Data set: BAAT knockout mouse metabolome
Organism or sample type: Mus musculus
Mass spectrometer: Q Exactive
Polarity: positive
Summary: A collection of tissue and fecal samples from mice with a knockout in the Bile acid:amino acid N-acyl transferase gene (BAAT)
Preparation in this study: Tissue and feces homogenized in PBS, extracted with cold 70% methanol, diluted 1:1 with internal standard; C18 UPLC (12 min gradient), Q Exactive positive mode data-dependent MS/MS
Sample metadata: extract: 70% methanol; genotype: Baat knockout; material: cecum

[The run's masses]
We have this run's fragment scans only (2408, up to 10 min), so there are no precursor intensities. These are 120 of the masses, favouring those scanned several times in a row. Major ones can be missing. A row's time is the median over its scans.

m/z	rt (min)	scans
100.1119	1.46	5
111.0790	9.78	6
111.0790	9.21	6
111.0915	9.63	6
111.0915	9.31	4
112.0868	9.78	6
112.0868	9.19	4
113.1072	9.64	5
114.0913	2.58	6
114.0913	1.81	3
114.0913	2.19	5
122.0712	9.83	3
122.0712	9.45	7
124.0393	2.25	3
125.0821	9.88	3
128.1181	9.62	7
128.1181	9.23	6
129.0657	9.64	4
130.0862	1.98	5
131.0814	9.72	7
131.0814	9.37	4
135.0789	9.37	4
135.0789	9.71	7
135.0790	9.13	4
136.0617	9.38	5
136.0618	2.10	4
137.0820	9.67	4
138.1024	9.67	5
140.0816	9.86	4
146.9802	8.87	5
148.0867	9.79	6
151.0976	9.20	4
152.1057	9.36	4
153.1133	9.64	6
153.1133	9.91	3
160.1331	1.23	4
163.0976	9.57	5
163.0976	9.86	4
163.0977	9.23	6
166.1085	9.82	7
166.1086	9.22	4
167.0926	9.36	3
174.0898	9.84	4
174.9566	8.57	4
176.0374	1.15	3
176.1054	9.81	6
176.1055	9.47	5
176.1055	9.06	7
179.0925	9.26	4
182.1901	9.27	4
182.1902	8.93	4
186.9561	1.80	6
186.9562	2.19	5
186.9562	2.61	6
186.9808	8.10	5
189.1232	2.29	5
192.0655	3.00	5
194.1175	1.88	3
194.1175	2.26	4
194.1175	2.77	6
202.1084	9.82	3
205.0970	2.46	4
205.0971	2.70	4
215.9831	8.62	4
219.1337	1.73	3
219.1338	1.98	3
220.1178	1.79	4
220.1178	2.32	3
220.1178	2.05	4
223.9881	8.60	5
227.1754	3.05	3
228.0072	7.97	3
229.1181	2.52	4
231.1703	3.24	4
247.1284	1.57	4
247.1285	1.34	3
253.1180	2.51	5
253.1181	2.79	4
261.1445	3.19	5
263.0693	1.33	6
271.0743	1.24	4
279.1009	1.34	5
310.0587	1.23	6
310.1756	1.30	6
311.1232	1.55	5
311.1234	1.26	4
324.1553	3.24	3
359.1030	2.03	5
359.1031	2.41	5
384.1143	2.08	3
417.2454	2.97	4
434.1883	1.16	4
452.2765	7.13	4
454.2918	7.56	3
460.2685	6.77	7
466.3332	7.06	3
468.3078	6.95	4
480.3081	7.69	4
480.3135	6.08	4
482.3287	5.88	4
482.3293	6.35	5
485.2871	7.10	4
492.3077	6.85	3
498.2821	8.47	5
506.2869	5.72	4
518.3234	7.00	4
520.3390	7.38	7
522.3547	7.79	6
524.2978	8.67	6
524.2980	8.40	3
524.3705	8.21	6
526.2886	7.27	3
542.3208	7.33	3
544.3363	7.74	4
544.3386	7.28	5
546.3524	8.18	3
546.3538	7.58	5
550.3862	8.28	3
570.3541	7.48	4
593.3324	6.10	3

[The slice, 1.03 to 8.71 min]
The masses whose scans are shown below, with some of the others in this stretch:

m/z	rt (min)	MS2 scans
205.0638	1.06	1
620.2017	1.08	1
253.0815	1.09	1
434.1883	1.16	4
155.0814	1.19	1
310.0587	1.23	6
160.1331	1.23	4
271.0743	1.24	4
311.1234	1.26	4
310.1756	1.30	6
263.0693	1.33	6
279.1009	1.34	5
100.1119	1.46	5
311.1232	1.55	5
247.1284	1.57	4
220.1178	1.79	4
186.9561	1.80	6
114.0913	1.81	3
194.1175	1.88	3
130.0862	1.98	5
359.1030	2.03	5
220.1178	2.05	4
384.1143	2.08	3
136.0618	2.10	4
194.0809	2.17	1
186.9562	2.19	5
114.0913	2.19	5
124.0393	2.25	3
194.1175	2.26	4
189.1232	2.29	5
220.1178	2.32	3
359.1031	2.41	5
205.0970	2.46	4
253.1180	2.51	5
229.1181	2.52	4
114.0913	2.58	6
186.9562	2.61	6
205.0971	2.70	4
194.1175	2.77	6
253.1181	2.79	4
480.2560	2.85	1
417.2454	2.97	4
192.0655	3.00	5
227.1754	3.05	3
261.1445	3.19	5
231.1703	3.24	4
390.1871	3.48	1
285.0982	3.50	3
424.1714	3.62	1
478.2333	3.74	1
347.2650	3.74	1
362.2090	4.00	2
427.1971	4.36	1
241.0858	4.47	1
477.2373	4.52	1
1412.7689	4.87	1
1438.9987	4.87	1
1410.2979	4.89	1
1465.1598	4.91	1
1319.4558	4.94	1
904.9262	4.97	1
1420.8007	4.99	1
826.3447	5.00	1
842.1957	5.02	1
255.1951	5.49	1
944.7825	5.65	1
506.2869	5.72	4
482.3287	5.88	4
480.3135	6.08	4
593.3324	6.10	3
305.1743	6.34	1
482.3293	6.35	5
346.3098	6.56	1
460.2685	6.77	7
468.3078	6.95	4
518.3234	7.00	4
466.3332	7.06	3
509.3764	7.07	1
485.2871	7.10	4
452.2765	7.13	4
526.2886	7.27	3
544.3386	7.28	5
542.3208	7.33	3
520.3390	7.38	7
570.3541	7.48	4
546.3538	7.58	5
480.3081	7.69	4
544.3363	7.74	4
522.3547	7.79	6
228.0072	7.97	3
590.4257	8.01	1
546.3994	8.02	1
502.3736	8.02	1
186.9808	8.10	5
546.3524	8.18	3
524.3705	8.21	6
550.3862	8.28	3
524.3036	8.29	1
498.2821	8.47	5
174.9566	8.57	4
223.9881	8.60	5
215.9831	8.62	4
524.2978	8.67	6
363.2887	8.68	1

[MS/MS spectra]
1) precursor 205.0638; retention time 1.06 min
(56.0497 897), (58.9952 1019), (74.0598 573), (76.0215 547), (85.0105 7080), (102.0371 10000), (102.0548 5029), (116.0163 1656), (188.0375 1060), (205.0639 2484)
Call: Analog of Cys-gly (NC(CS)C(=O)NCC(=O)O); mass difference +26.0157, +C2H2. (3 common, 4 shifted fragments) That gives C7H12N2O3S ([M+H]+). The formula is firmer than the structure.
Peak formulas, by exact mass: 58.9952 C2H3S+ (C5H10N2O3 lost) | 76.0215 C2H6NS+ (C5H7NO3 lost) | 85.0105 C4H5S+ (C3H8N2O3 lost) | 102.0371 C4H8NS+ (C3H5NO3 lost) | 102.0548 C4H8NO2+ (C3H5NOS lost) | 116.0163 C4H6NOS+ (C3H7NO2 lost) | 188.0375 C7H10NO3S+ (NH3 lost) | 205.0639 C7H13N2O3S+ precursor

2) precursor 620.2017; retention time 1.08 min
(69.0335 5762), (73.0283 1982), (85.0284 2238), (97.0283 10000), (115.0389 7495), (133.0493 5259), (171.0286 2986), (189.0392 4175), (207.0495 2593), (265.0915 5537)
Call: Best ion formula, uncertain: C22H38NO19+.
Peak formulas, by exact mass: 69.0335 C4H5O+ | 73.0283 C3H5O2+ | 85.0284 C4H5O2+ | 97.0283 C5H5O2+ | 115.0389 C5H7O3+ | 133.0493 C5H9O4+ | 171.0286 C7H7O5+ | 189.0392 C7H9O6+ | 207.0495 C7H11O7+ | 265.0915 C10H17O8+

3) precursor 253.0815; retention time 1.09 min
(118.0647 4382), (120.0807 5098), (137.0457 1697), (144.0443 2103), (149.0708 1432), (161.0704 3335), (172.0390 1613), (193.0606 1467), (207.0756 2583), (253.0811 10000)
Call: Ion C11H13N2O5+, likely [M+H]+ of C11H12N2O5; structure open.
Candidates for C11H12N2O5 [M+H]+, with the chance of each: 11% NC(=O)C(=O)NC(Cc1ccc(O)cc1)C(=O)O (in silico) | 89% other
Peak formulas, by exact mass: 118.0647 C8H8N+ (C3H5NO5 lost) | 120.0807 C8H10N+ (C3H3NO5 lost) | 144.0443 C9H6NO+ (C2H7NO4 lost) | 149.0708 C8H9N2O+ (C3H4O4 lost) | 161.0704 C9H9N2O+ (C2H4O4 lost) | 172.0390 C10H6NO2+ | 193.0606 C9H9N2O3+ (C2H4O2 lost) | 207.0756 C10H11N2O3+ (CH2O2 lost) | 253.0811 C11H13N2O5+ precursor

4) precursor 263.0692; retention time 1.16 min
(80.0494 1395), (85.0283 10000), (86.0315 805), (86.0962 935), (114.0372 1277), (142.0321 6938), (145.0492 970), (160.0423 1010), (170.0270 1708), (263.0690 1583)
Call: Ion formula C9H15N2O5S+; adduct and structure open.
Peak formulas, by exact mass: 80.0494 C5H6N+ (C4H9NO5S lost) | 85.0283 C4H5O2+ (C5H10N2O3S lost) | 86.0962 C5H12N+ (C4H3NO5S lost) | 114.0372 C5H8NS+ (C4H7NO5 lost) | 142.0321 C6H8NOS+ (C3H7NO4 lost) | 145.0492 C6H9O4+ (C3H6N2OS lost) | 160.0423 C6H10NO2S+ (C3H5NO3 lost) | 170.0270 C7H8NO2S+ (C2H7NO3 lost) | 263.0690 C9H15N2O5S+ precursor

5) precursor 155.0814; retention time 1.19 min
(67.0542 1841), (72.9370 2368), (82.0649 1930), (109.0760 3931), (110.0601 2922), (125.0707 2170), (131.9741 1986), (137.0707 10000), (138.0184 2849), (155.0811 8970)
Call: Ion formula C7H11N2O2+; adduct and structure open.
Peak formulas, by exact mass: 67.0542 C5H7+ (C2H4N2O2 lost) | 82.0649 C5H8N+ (C2H3NO2 lost) | 109.0760 C6H9N2+ (CH2O2 lost) | 110.0601 C6H8NO+ (CH3NO lost) | 125.0707 C6H9N2O+ (CH2O lost) | 137.0707 C7H9N2O+ (H2O lost) | 155.0811 C7H11N2O2+ precursor

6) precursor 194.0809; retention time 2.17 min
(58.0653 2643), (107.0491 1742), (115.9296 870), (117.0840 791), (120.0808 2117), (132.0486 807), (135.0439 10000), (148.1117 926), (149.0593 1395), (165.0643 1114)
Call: Ion formula C10H12NO3+; adduct and structure open.
Candidates for C10H11NO3 [M+H]+, with the chance of each: 21% Phenylacetylglycine, O=C(O)CNC(=O)Cc1ccccc1 | 79% other
Peak formulas, by exact mass: 58.0653 C3H8N+ (C7H4O3 lost) | 107.0491 C7H7O+ (C3H5NO2 lost) | 120.0808 C8H10N+ (C2H2O3 lost) | 135.0439 C8H7O2+ (C2H5NO lost) | 149.0593 C9H9O2+ (CH3NO lost)

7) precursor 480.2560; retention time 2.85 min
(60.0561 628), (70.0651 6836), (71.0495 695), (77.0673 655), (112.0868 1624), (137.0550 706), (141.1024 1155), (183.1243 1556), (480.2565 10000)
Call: Ion formula C21H34N7O6+; adduct and structure open.
Peak formulas, by exact mass: 70.0651 C4H8N+ | 71.0495 C4H7O+ | 112.0868 C5H10N3+ | 137.0550 C3H9N2O4+ | 141.1024 C7H13N2O+ | 183.1243 C8H15N4O+ | 480.2565 C21H34N7O6+ precursor

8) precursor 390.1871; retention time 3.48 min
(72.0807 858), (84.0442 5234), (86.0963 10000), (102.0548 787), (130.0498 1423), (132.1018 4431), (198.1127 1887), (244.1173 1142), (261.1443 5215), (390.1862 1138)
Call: Ion C16H28N3O8+, likely [M+H]+ of C16H27N3O8; structure open.
Candidates for C16H27N3O8 [M+H]+, with the chance of each: 19% CC(C)CC(NC(=O)CCC(NC(=O)CCC(N)C(=O)O)C(=O)O)C(=O)O (in silico) | 81% other
Peak formulas, by exact mass: 72.0807 C4H10N+ | 84.0442 C4H6NO+ | 86.0963 C5H12N+ | 102.0548 C4H8NO2+ | 130.0498 C5H8NO3+ | 132.1018 C6H14NO2+ | 198.1127 C10H16NO3+ (C6H12N2O5 lost) | 244.1173 C11H18NO5+ (C5H10N2O3 lost) | 261.1443 C11H21N2O5+ (C5H7NO3 lost) | 390.1862 C16H28N3O8+ precursor

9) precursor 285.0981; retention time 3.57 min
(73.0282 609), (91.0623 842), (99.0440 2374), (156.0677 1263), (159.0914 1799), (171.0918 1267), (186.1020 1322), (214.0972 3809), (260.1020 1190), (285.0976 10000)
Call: Best ion formula, uncertain: C14H13N4O3+. Another ion of the same compound would help confirm this.
Peak formulas, by exact mass: 73.0282 C3H5O2+ | 99.0440 C5H7O2+ (C9H6N4O lost) | 156.0677 C10H8N2+• | 159.0914 C10H11N2+ (C4H2N2O3 lost) | 171.0918 C11H11N2+ (C3H2N2O3 lost) | 186.1020 C11H12N3+ (C3HNO3 lost) | 214.0972 C12H12N3O+ (C2HNO2 lost) | 285.0976 C14H13N4O3+ precursor

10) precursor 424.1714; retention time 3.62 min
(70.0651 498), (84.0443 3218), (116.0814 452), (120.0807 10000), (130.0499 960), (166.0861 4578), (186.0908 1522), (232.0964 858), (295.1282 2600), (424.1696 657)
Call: Ion C19H26N3O8+, likely [M+H]+ of C19H25N3O8; structure open. Likely class: Carboxylic acids and derivatives.
Candidates for C19H25N3O8 [M+H]+, with the chance of each: 17% NC(CCC(=O)NC(CCC(=O)NC(Cc1ccccc1)C(=O)O)C(=O)O)C(=O)O (in silico) | 3% NC(CCC(=O)NC(CCC(=O)O)C(=O)NC(Cc1ccccc1)C(=O)O)C(=O)O (in silico) | 80% other
Peak formulas, by exact mass: 70.0651 C4H8N+ | 84.0443 C4H6NO+ | 116.0814 C4H10N3O+ | 120.0807 C8H10N+ | 130.0499 C5H8NO3+ | 166.0861 C9H12NO2+ | 186.0908 C12H12NO+ | 232.0964 C13H14NO3+ (C6H12N2O5 lost) | 295.1282 C14H19N2O5+ (C5H7NO3 lost) | 424.1696 C19H26N3O8+ precursor

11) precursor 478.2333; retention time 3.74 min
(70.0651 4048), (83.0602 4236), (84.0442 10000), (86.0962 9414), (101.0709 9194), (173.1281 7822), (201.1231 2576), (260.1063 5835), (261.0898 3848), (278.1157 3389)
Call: Ion C19H36N5O7S+, likely [M+H]+ of C19H35N5O7S; structure open. Likely class: Polypeptides.
Candidates for C19H35N5O7S [M+H]+, with the chance of each: 8% CSCCC(NC(=O)C(CCC(N)=O)NC(=O)C(CC(C)C)NC(=O)C(N)CO)C(=O)O (in silico) | 6% CCC(C)C(NC(=O)C(N)CO)C(=O)NC(CCC(N)=O)C(=O)NC(CCSC)C(=O)O (in silico) | 86% other
Peak formulas, by exact mass: 70.0651 C4H8N+ | 83.0602 C4H7N2+ | 84.0442 C4H6NO+ | 86.0962 C5H12N+ | 101.0709 C4H9N2O+ | 173.1281 C8H17N2O2+ | 201.1231 C9H17N2O3+ | 278.1157 C10H20N3O4S+

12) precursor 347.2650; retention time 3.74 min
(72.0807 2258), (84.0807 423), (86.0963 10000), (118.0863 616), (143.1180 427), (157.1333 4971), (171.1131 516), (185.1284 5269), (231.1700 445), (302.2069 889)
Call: Ion formula C16H35N4O4+; adduct and structure open.
Peak formulas, by exact mass: 72.0807 C4H10N+ | 84.0807 C5H10N+ | 86.0963 C5H12N+ | 118.0863 C5H12NO2+ | 143.1180 C7H15N2O+ | 157.1333 C8H17N2O+ (C8H18N2O3 lost) | 171.1131 C8H15N2O2+ (C8H20N2O2 lost) | 185.1284 C9H17N2O2+ (C7H18N2O2 lost) | 231.1700 C11H23N2O3+ (C5H12N2O lost) | 302.2069 C14H28N3O4+ (C2H7N lost)

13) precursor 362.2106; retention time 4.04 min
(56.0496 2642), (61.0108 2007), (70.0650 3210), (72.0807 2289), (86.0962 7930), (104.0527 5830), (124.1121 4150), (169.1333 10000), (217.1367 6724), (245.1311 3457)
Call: Ion C16H32N3O4S+, likely [M+H]+ of C16H31N3O4S; structure open.
Candidates for C16H31N3O4S [M+H]+, with the chance of each: 11% Leu-Met-Val, CSCCC(NC(=O)C(N)CC(C)C)C(=O)NC(C(=O)O)C(C)C | 89% other
Peak formulas, by exact mass: 56.0496 C3H6N+ | 61.0108 C2H5S+ | 70.0650 C4H8N+ | 72.0807 C4H10N+ | 86.0962 C5H12N+ | 104.0527 C4H10NS+ | 124.1121 C8H14N+ | 169.1333 C9H17N2O+ (C7H15NO3S lost) | 217.1367 C10H21N2OS+ (C6H11NO3 lost) | 245.1311 C11H21N2O2S+ (C5H11NO2 lost)

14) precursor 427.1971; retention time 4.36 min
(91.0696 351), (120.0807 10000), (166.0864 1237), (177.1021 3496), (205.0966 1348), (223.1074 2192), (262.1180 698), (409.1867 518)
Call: Ion C22H27N4O5+, likely [M+H]+ of C22H26N4O5; structure open.
Candidates for C22H26N4O5 [M+H]+, with the chance of each: 12% PheGlyGlyPhe, NC(Cc1ccccc1)C(=O)NCC(=O)NCC(=O)NC(Cc1ccccc1)C(=O)O | 9% NCC(=O)NC(Cc1ccccc1)C(=O)NCC(=O)NC(Cc1ccccc1)C(=O)O (in silico) | 3% NC(Cc1ccccc1)C(=O)NCC(=O)NC(Cc1ccccc1)C(=O)NCC(=O)O | 3% NCC(=O)NC(Cc1ccccc1)C(=O)OC(=O)C(Cc1ccccc1)NC(=O)CN (in silico) | 73% other
Peak formulas, by exact mass: 120.0807 C8H10N+ | 166.0864 C9H12NO2+ | 177.1021 C10H13N2O+ | 205.0966 C11H13N2O2+ | 223.1074 C11H15N2O3+ | 262.1180 C13H16N3O3+ (C9H11NO2 lost) | 409.1867 C22H25N4O4+ (H2O lost)

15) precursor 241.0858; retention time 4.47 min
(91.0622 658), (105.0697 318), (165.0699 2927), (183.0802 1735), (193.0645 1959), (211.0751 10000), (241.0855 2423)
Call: Ion formula C15H13O3+; adduct and structure open.
Candidates for C15H12O3 [M+H]+, with the chance of each: 11% 4-[(E)-2-(1,3-benzodioxol-5-yl)ethenyl]phenol, Oc1ccc(C=Cc2ccc3c(c2)OCO3)cc1 | 89% other
Peak formulas, by exact mass: 165.0699 C13H9+ (C2H4O3 lost) | 183.0802 C13H11O+ (C2H2O2 lost) | 193.0645 C14H9O+ (CH4O2 lost) | 211.0751 C14H11O2+ (CH2O lost) | 241.0855 C15H13O3+ precursor

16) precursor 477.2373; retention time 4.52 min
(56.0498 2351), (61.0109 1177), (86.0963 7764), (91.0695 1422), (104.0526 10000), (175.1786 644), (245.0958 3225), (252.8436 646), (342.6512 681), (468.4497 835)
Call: Ion C20H37N4O7S+, likely [M+H]+ of C20H36N4O7S; structure open.
Peak formulas, by exact mass: 56.0498 C3H6N+ | 61.0109 C2H5S+ | 86.0963 C5H12N+ | 104.0526 C4H10NS+

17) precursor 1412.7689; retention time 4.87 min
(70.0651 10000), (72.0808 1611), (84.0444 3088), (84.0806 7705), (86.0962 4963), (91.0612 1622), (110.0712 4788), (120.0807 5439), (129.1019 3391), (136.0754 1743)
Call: Low-mass fragments fit 136.0754 C8H10NO+, 129.1019 C6H13N2O+, 120.0807 C8H10N+, 110.0712 C5H8N3+, 86.0962 C5H12N+, 84.0806 C5H10N+, 84.0444 C4H6NO+, 72.0808 C4H10N+, 70.0651 C4H8N+. Often a marker: 136.0754 (tyrosine immonium), 120.0807 (phenylalanine immonium), 110.0712 (histidine immonium); isomers are possible. Formula: undetermined. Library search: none.

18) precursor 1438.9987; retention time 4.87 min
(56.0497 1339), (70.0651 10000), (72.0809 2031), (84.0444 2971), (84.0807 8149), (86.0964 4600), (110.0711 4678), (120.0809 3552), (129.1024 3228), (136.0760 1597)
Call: Low-mass fragments fit 136.0760 C8H10NO+, 129.1024 C6H13N2O+, 120.0809 C8H10N+, 110.0711 C5H8N3+, 86.0964 C5H12N+, 84.0807 C5H10N+, 84.0444 C4H6NO+, 72.0809 C4H10N+, 70.0651 C4H8N+, 56.0497 C3H6N+. Often a marker: 136.0760 (tyrosine immonium), 120.0809 (phenylalanine immonium), 110.0711 (histidine immonium); isomers are possible. Formula: undetermined. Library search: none.

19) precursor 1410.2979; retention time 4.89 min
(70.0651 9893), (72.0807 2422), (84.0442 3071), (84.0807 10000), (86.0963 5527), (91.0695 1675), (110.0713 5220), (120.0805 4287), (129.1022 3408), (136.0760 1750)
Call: Low-mass fragments fit 136.0760 C8H10NO+, 129.1022 C6H13N2O+, 120.0805 C8H10N+, 110.0713 C5H8N3+, 86.0963 C5H12N+, 84.0807 C5H10N+, 84.0442 C4H6NO+, 72.0807 C4H10N+, 70.0651 C4H8N+. Often a marker: 136.0760 (tyrosine immonium), 120.0805 (phenylalanine immonium), 110.0713 (histidine immonium); isomers are possible. Formula: undetermined. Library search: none.

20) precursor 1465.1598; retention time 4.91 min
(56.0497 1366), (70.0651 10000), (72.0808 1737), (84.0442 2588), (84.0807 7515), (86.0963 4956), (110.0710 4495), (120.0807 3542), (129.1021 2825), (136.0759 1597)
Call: Low-mass fragments fit 136.0759 C8H10NO+, 129.1021 C6H13N2O+, 120.0807 C8H10N+, 110.0710 C5H8N3+, 86.0963 C5H12N+, 84.0807 C5H10N+, 84.0442 C4H6NO+, 72.0808 C4H10N+, 70.0651 C4H8N+, 56.0497 C3H6N+. Often a marker: 136.0759 (tyrosine immonium), 120.0807 (phenylalanine immonium), 110.0710 (histidine immonium); isomers are possible. Formula: undetermined. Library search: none.

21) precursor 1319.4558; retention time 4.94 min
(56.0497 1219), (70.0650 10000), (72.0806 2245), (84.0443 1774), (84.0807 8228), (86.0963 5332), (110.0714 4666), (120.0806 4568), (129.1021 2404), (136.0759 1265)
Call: Low-mass fragments fit 136.0759 C8H10NO+, 129.1021 C6H13N2O+, 120.0806 C8H10N+, 110.0714 C5H8N3+, 86.0963 C5H12N+, 84.0807 C5H10N+, 84.0443 C4H6NO+, 72.0806 C4H10N+, 70.0650 C4H8N+, 56.0497 C3H6N+. Often a marker: 120.0806 (phenylalanine immonium), 110.0714 (histidine immonium), 86.0963 (leucine or isoleucine immonium); isomers are possible. Formula: undetermined. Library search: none.

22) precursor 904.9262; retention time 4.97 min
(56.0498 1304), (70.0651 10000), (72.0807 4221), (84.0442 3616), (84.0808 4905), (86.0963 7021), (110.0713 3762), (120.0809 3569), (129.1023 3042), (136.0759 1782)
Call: Low-mass fragments fit 136.0759 C8H10NO+, 129.1023 C6H13N2O+, 120.0809 C8H10N+, 110.0713 C5H8N3+, 86.0963 C5H12N+, 84.0808 C5H10N+, 84.0442 C4H6NO+, 72.0807 C4H10N+, 70.0651 C4H8N+, 56.0498 C3H6N+. Often a marker: 136.0759 (tyrosine immonium), 120.0809 (phenylalanine immonium), 110.0713 (histidine immonium); isomers are possible. Formula: undetermined. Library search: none.

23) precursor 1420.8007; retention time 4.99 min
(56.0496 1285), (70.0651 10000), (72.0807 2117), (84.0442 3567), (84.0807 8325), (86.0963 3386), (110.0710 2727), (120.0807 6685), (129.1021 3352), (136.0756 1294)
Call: Low-mass fragments fit 136.0756 C8H10NO+, 129.1021 C6H13N2O+, 120.0807 C8H10N+, 110.0710 C5H8N3+, 86.0963 C5H12N+, 84.0807 C5H10N+, 84.0442 C4H6NO+, 72.0807 C4H10N+, 70.0651 C4H8N+, 56.0496 C3H6N+. Often a marker: 120.0807 (phenylalanine immonium), 110.0710 (histidine immonium), 86.0963 (leucine or isoleucine immonium); isomers are possible. Formula: undetermined. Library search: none.

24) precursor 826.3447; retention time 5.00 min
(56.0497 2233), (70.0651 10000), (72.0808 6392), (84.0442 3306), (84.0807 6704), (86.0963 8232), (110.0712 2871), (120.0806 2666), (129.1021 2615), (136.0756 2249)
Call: Low-mass fragments fit 136.0756 C8H10NO+, 129.1021 C6H13N2O+, 120.0806 C8H10N+, 110.0712 C5H8N3+, 86.0963 C5H12N+, 84.0807 C5H10N+, 84.0442 C4H6NO+, 72.0808 C4H10N+, 70.0651 C4H8N+, 56.0497 C3H6N+. Often a marker: 136.0756 (tyrosine immonium), 120.0806 (phenylalanine immonium), 110.0712 (histidine immonium); isomers are possible. Formula: undetermined. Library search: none.

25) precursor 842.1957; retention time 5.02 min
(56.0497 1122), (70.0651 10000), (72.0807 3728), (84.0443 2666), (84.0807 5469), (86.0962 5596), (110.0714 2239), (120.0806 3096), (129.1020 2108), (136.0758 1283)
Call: Low-mass fragments fit 136.0758 C8H10NO+, 129.1020 C6H13N2O+, 120.0806 C8H10N+, 110.0714 C5H8N3+, 86.0962 C5H12N+, 84.0807 C5H10N+, 84.0443 C4H6NO+, 72.0807 C4H10N+, 70.0651 C4H8N+, 56.0497 C3H6N+. Often a marker: 120.0806 (phenylalanine immonium), 110.0714 (histidine immonium), 86.0962 (leucine or isoleucine immonium); isomers are possible. Formula: undetermined. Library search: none.

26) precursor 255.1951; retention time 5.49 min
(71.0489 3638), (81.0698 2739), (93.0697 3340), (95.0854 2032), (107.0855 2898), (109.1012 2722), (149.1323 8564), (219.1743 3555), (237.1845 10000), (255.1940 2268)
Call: Ion formula C15H27O3+; adduct and structure open.
Peak formulas, by exact mass: 71.0489 C4H7O+ (C11H20O2 lost) | 81.0698 C6H9+ (C9H18O3 lost) | 93.0697 C7H9+ (C8H18O3 lost) | 95.0854 C7H11+ (C8H16O3 lost) | 107.0855 C8H11+ (C7H16O3 lost) | 109.1012 C8H13+ (C7H14O3 lost) | 149.1323 C11H17+ (C4H10O3 lost) | 219.1743 C15H23O+ (2 H2O lost) | 237.1845 C15H25O2+ (H2O lost) | 255.1940 C15H27O3+ precursor

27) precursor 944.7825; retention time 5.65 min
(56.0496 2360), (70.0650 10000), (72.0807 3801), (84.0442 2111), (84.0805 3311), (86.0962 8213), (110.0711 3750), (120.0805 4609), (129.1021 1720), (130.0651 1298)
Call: Low-mass fragments fit 130.0651 C9H8N+, 129.1021 C6H13N2O+, 120.0805 C8H10N+, 110.0711 C5H8N3+, 86.0962 C5H12N+, 84.0805 C5H10N+, 84.0442 C4H6NO+, 72.0807 C4H10N+, 70.0650 C4H8N+, 56.0496 C3H6N+. Often a marker: 120.0805 (phenylalanine immonium), 110.0711 (histidine immonium), 86.0962 (leucine or isoleucine immonium); isomers are possible. Formula: undetermined. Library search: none.

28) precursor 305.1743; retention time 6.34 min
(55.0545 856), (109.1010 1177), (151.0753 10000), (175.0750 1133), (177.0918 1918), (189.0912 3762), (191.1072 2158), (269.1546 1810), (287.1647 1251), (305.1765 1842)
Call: Ion formula C18H25O4+; adduct and structure open.
Peak formulas, by exact mass: 55.0545 C4H7+ | 109.1010 C8H13+ (C10H12O4 lost) | 151.0753 C9H11O2+ (C9H14O2 lost) | 175.0750 C11H11O2+ (C7H14O2 lost) | 177.0918 C11H13O2+ (C7H12O2 lost) | 189.0912 C12H13O2+ (C6H12O2 lost) | 191.1072 C12H15O2+ (C6H10O2 lost) | 287.1647 C18H23O3+ (H2O lost) | 305.1765 C18H25O4+ precursor

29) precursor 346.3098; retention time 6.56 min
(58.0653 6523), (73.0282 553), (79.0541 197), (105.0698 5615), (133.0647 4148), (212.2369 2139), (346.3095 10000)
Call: Ion C23H40NO+, likely [M]+ of C23H40NO; structure open.
Candidates for C23H40NO [M]+, with the chance of each: 20% CCCCCCCCCCCC[N+](C)(C)Cc1ccc(C(C)=O)cc1 (in silico) | 3% dodecyl-dimethyl-[(2R)-1-oxo-1-phenylpropan-2-yl]azanium, CCCCCCCCCCCC[N+](C)(C)C(C)C(=O)c1ccccc1 | 77% other
Peak formulas, by exact mass: 58.0653 C3H8N+ | 105.0698 C8H9+ | 133.0647 C9H9O+ | 212.2369 C14H30N+ (C9H10O lost) | 346.3095 C23H40NO+ precursor

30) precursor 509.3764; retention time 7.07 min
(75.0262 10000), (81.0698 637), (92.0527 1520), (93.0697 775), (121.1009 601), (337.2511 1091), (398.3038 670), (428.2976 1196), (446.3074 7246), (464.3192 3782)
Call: Level 4: C29H53N2O3S+.
Peak formulas, by exact mass: 75.0262 C3H7S+ | 81.0698 C6H9+ | 92.0527 C3H10NS+ | 93.0697 C7H9+ | 121.1009 C9H13+ | 337.2511 C16H37N2O3S+ (C13H16 lost) | 398.3038 C26H40NO2+ | 428.2976 C27H42NOS+ | 446.3074 C27H44NO2S+ | 464.3192 C27H46NO3S+ (C2H7N lost)

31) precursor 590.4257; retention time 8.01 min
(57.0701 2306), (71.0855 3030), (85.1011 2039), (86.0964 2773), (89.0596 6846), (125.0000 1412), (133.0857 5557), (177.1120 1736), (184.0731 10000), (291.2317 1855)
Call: Low-mass fragments fit 133.0857 C6H13O3+, 89.0596 C4H9O2+, 86.0964 C5H12N+, 85.1011 C6H13+, 71.0855 C5H11+, 57.0701 C4H9+. Often a marker: 133.0857 (polyethylene glycol unit), 89.0596 (polyethylene glycol unit); isomers are possible. Formula: undetermined. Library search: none.

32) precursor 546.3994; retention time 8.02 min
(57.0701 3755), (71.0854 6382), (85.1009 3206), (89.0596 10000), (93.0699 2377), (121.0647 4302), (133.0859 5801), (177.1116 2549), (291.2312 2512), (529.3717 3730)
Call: Ion formula C29H56NO8+; adduct and structure open.
Peak formulas, by exact mass: 57.0701 C4H9+ | 71.0854 C5H11+ | 85.1009 C6H13+ | 93.0699 C7H9+ | 121.0647 C8H9O+ | 291.2312 C19H31O2+ | 529.3717 C29H53O8+ (NH3 lost)

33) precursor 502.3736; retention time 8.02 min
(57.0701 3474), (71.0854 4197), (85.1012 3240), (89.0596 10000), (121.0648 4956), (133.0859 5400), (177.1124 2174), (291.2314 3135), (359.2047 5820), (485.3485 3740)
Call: Ion C27H52NO7+, likely [M+NH4]+ of C27H48O7; structure open. Likely class: Benzene and substituted derivatives.
Candidates for C27H48O7 [M+NH4]+, with the chance of each: 21% CCCCCCC(C)(C)c1ccc(OCCOCCOCCOCCOCCOCCO)cc1 | 14% CCCCCCCCCc1ccc(OCCOCCOCCOCCOCCOCCO)cc1 | 65% other
Peak formulas, by exact mass: 57.0701 C4H9+ | 71.0854 C5H11+ | 85.1012 C6H13+ | 121.0648 C8H9O+ | 359.2047 C18H31O7+ (C9H21N lost) | 485.3485 C27H49O7+ (NH3 lost)

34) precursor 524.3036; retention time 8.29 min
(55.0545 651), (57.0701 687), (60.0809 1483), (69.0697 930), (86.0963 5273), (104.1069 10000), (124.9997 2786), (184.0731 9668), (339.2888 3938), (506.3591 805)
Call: C26H40F2N5O4+ fits the precursor's mass; [M+H]+ of C26H39F2N5O4. Structure not assigned.
Peak formulas, by exact mass: 55.0545 C4H7+ | 57.0701 C4H9+ | 60.0809 C3H10N+ | 69.0697 C5H9+ | 86.0963 C5H12N+ | 104.1069 C5H14NO+ | 339.2888 C21H39O3+ (C5HF2N5O lost)

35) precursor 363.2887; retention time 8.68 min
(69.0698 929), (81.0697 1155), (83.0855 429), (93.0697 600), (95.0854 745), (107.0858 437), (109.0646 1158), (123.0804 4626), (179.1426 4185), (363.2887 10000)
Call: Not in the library, but it fragments like FA 20:3 offset by +56.0262 = +C3H4O. (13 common, 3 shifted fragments) Likely C23H38O3, observed as [M+H]+. The link is tentative.
Peak formulas, by exact mass: 69.0698 C5H9+ | 81.0697 C6H9+ | 83.0855 C6H11+ | 93.0697 C7H9+ | 95.0854 C7H11+ | 107.0858 C8H11+ | 123.0804 C8H11O+ | 179.1426 C12H19O+ (C11H20O2 lost) | 363.2887 C23H39O3+ precursor

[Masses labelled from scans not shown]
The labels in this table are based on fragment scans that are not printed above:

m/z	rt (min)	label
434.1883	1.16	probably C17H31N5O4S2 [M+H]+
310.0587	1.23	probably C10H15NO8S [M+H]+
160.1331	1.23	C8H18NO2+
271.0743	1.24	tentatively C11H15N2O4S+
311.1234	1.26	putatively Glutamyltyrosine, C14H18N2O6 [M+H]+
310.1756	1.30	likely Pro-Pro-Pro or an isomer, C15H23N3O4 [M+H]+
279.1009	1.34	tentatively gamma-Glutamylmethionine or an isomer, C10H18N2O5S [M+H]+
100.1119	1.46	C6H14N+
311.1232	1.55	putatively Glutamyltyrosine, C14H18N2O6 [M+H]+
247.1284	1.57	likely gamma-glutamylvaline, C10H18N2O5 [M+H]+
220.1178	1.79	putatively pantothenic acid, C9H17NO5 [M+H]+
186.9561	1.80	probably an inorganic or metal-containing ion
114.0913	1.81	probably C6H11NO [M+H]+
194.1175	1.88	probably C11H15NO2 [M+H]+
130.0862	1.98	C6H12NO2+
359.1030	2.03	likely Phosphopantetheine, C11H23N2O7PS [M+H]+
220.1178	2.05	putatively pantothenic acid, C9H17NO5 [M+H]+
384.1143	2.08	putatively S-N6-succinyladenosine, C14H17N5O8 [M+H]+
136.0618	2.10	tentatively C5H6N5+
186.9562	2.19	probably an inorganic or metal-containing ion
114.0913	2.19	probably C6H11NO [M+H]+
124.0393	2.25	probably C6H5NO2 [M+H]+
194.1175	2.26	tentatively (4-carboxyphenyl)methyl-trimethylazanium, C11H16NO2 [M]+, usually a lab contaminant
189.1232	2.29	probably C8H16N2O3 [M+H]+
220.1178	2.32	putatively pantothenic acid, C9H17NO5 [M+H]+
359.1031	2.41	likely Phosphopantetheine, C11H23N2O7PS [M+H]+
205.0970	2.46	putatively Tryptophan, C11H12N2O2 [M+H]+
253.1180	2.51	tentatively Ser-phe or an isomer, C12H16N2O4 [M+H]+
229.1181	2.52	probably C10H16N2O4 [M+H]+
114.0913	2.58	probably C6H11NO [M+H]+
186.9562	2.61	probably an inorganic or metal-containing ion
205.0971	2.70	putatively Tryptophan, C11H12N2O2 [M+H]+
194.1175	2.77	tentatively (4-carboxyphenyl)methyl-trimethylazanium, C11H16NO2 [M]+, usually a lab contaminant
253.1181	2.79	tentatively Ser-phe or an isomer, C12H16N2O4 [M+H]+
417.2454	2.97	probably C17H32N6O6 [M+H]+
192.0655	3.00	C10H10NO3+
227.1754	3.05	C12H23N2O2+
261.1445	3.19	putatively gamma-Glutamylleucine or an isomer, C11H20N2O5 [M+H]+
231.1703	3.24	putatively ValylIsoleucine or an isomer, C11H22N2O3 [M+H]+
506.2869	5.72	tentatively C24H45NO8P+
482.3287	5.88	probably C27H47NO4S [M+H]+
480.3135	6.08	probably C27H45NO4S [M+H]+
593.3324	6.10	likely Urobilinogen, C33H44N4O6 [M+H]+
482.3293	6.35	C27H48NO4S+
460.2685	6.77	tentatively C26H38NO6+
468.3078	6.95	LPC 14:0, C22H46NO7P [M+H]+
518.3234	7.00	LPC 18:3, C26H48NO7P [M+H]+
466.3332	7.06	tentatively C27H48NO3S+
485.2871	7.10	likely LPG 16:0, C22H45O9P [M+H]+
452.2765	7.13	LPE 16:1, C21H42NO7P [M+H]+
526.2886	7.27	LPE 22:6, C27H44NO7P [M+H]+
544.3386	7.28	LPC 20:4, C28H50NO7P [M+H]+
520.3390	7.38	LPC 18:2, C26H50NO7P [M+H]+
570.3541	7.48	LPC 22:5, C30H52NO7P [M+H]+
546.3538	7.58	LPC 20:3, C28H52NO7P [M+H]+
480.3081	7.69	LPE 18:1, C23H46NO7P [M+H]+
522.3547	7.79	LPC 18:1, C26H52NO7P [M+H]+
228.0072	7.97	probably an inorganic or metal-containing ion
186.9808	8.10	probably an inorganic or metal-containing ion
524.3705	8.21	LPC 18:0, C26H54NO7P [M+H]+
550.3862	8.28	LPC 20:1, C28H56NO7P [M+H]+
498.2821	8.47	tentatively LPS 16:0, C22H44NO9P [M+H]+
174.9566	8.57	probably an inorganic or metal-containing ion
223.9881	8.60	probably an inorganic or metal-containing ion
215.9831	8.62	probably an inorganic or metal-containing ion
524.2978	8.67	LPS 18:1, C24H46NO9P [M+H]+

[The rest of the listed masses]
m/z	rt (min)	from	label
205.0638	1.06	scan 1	probably C7H12N2O3S [M+H]+
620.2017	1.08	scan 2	tentatively C22H38NO19+
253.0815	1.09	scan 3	probably C11H12N2O5 [M+H]+
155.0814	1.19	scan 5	C7H11N2O2+
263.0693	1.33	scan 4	C9H15N2O5S+
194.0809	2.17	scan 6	C10H12NO3+
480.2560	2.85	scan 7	C21H34N7O6+
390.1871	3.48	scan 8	probably C16H27N3O8 [M+H]+
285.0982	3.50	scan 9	tentatively C14H13N4O3+
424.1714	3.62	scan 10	probably C19H25N3O8 [M+H]+
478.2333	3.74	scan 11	probably C19H35N5O7S [M+H]+
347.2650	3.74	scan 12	C16H35N4O4+
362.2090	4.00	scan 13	probably C16H31N3O4S [M+H]+
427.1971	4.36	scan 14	probably C22H26N4O5 [M+H]+
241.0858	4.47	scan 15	C15H13O3+
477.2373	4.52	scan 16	probably C20H36N4O7S [M+H]+
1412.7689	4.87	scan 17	unassigned
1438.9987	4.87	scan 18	unassigned
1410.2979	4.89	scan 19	unassigned
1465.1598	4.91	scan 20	unassigned
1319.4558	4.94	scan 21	unassigned
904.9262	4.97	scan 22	unassigned
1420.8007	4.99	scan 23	unassigned
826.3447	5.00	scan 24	unassigned
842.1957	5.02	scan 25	unassigned
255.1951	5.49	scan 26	C15H27O3+
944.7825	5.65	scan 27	unassigned
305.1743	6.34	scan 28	C18H25O4+
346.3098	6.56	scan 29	probably C23H40NO [M]+
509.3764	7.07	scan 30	C29H53N2O3S+
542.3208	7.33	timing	probably [M+Na]+ of the molecule that gives 520.3390 (LPC 18:2)
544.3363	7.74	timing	probably [M+Na]+ of the molecule that gives 522.3547 (LPC 18:1)
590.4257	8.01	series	likely an ethoxylated polymer, one of a series with steps of C2H4O
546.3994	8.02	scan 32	C29H56NO8+, in a PEG-type series, so probably a contaminant
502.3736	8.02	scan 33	probably C27H48O7 [M+NH4]+, in a PEG-type series, so probably a contaminant
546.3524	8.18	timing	probably [M+Na]+ of the molecule that gives 524.3705 (LPC 18:0)
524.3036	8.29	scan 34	probably C26H39F2N5O4 [M+H]+
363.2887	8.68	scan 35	probably C23H38O3 [M+H]+

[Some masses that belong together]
- At 7.38 min, 2 masses probably come from one molecule, LPC 18:2 (C26H50NO7P): 520.3390 [M+H]+ and 542.3208 [M+Na]+.
- At 7.79 min, 2 masses probably come from one molecule, LPC 18:1 (C26H52NO7P): 522.3547 [M+H]+ and 544.3363 [M+Na]+.
- At 8.21 min, 2 masses probably come from one molecule, LPC 18:0 (C26H54NO7P): 524.3705 [M+H]+ and 546.3524 [M+Na]+.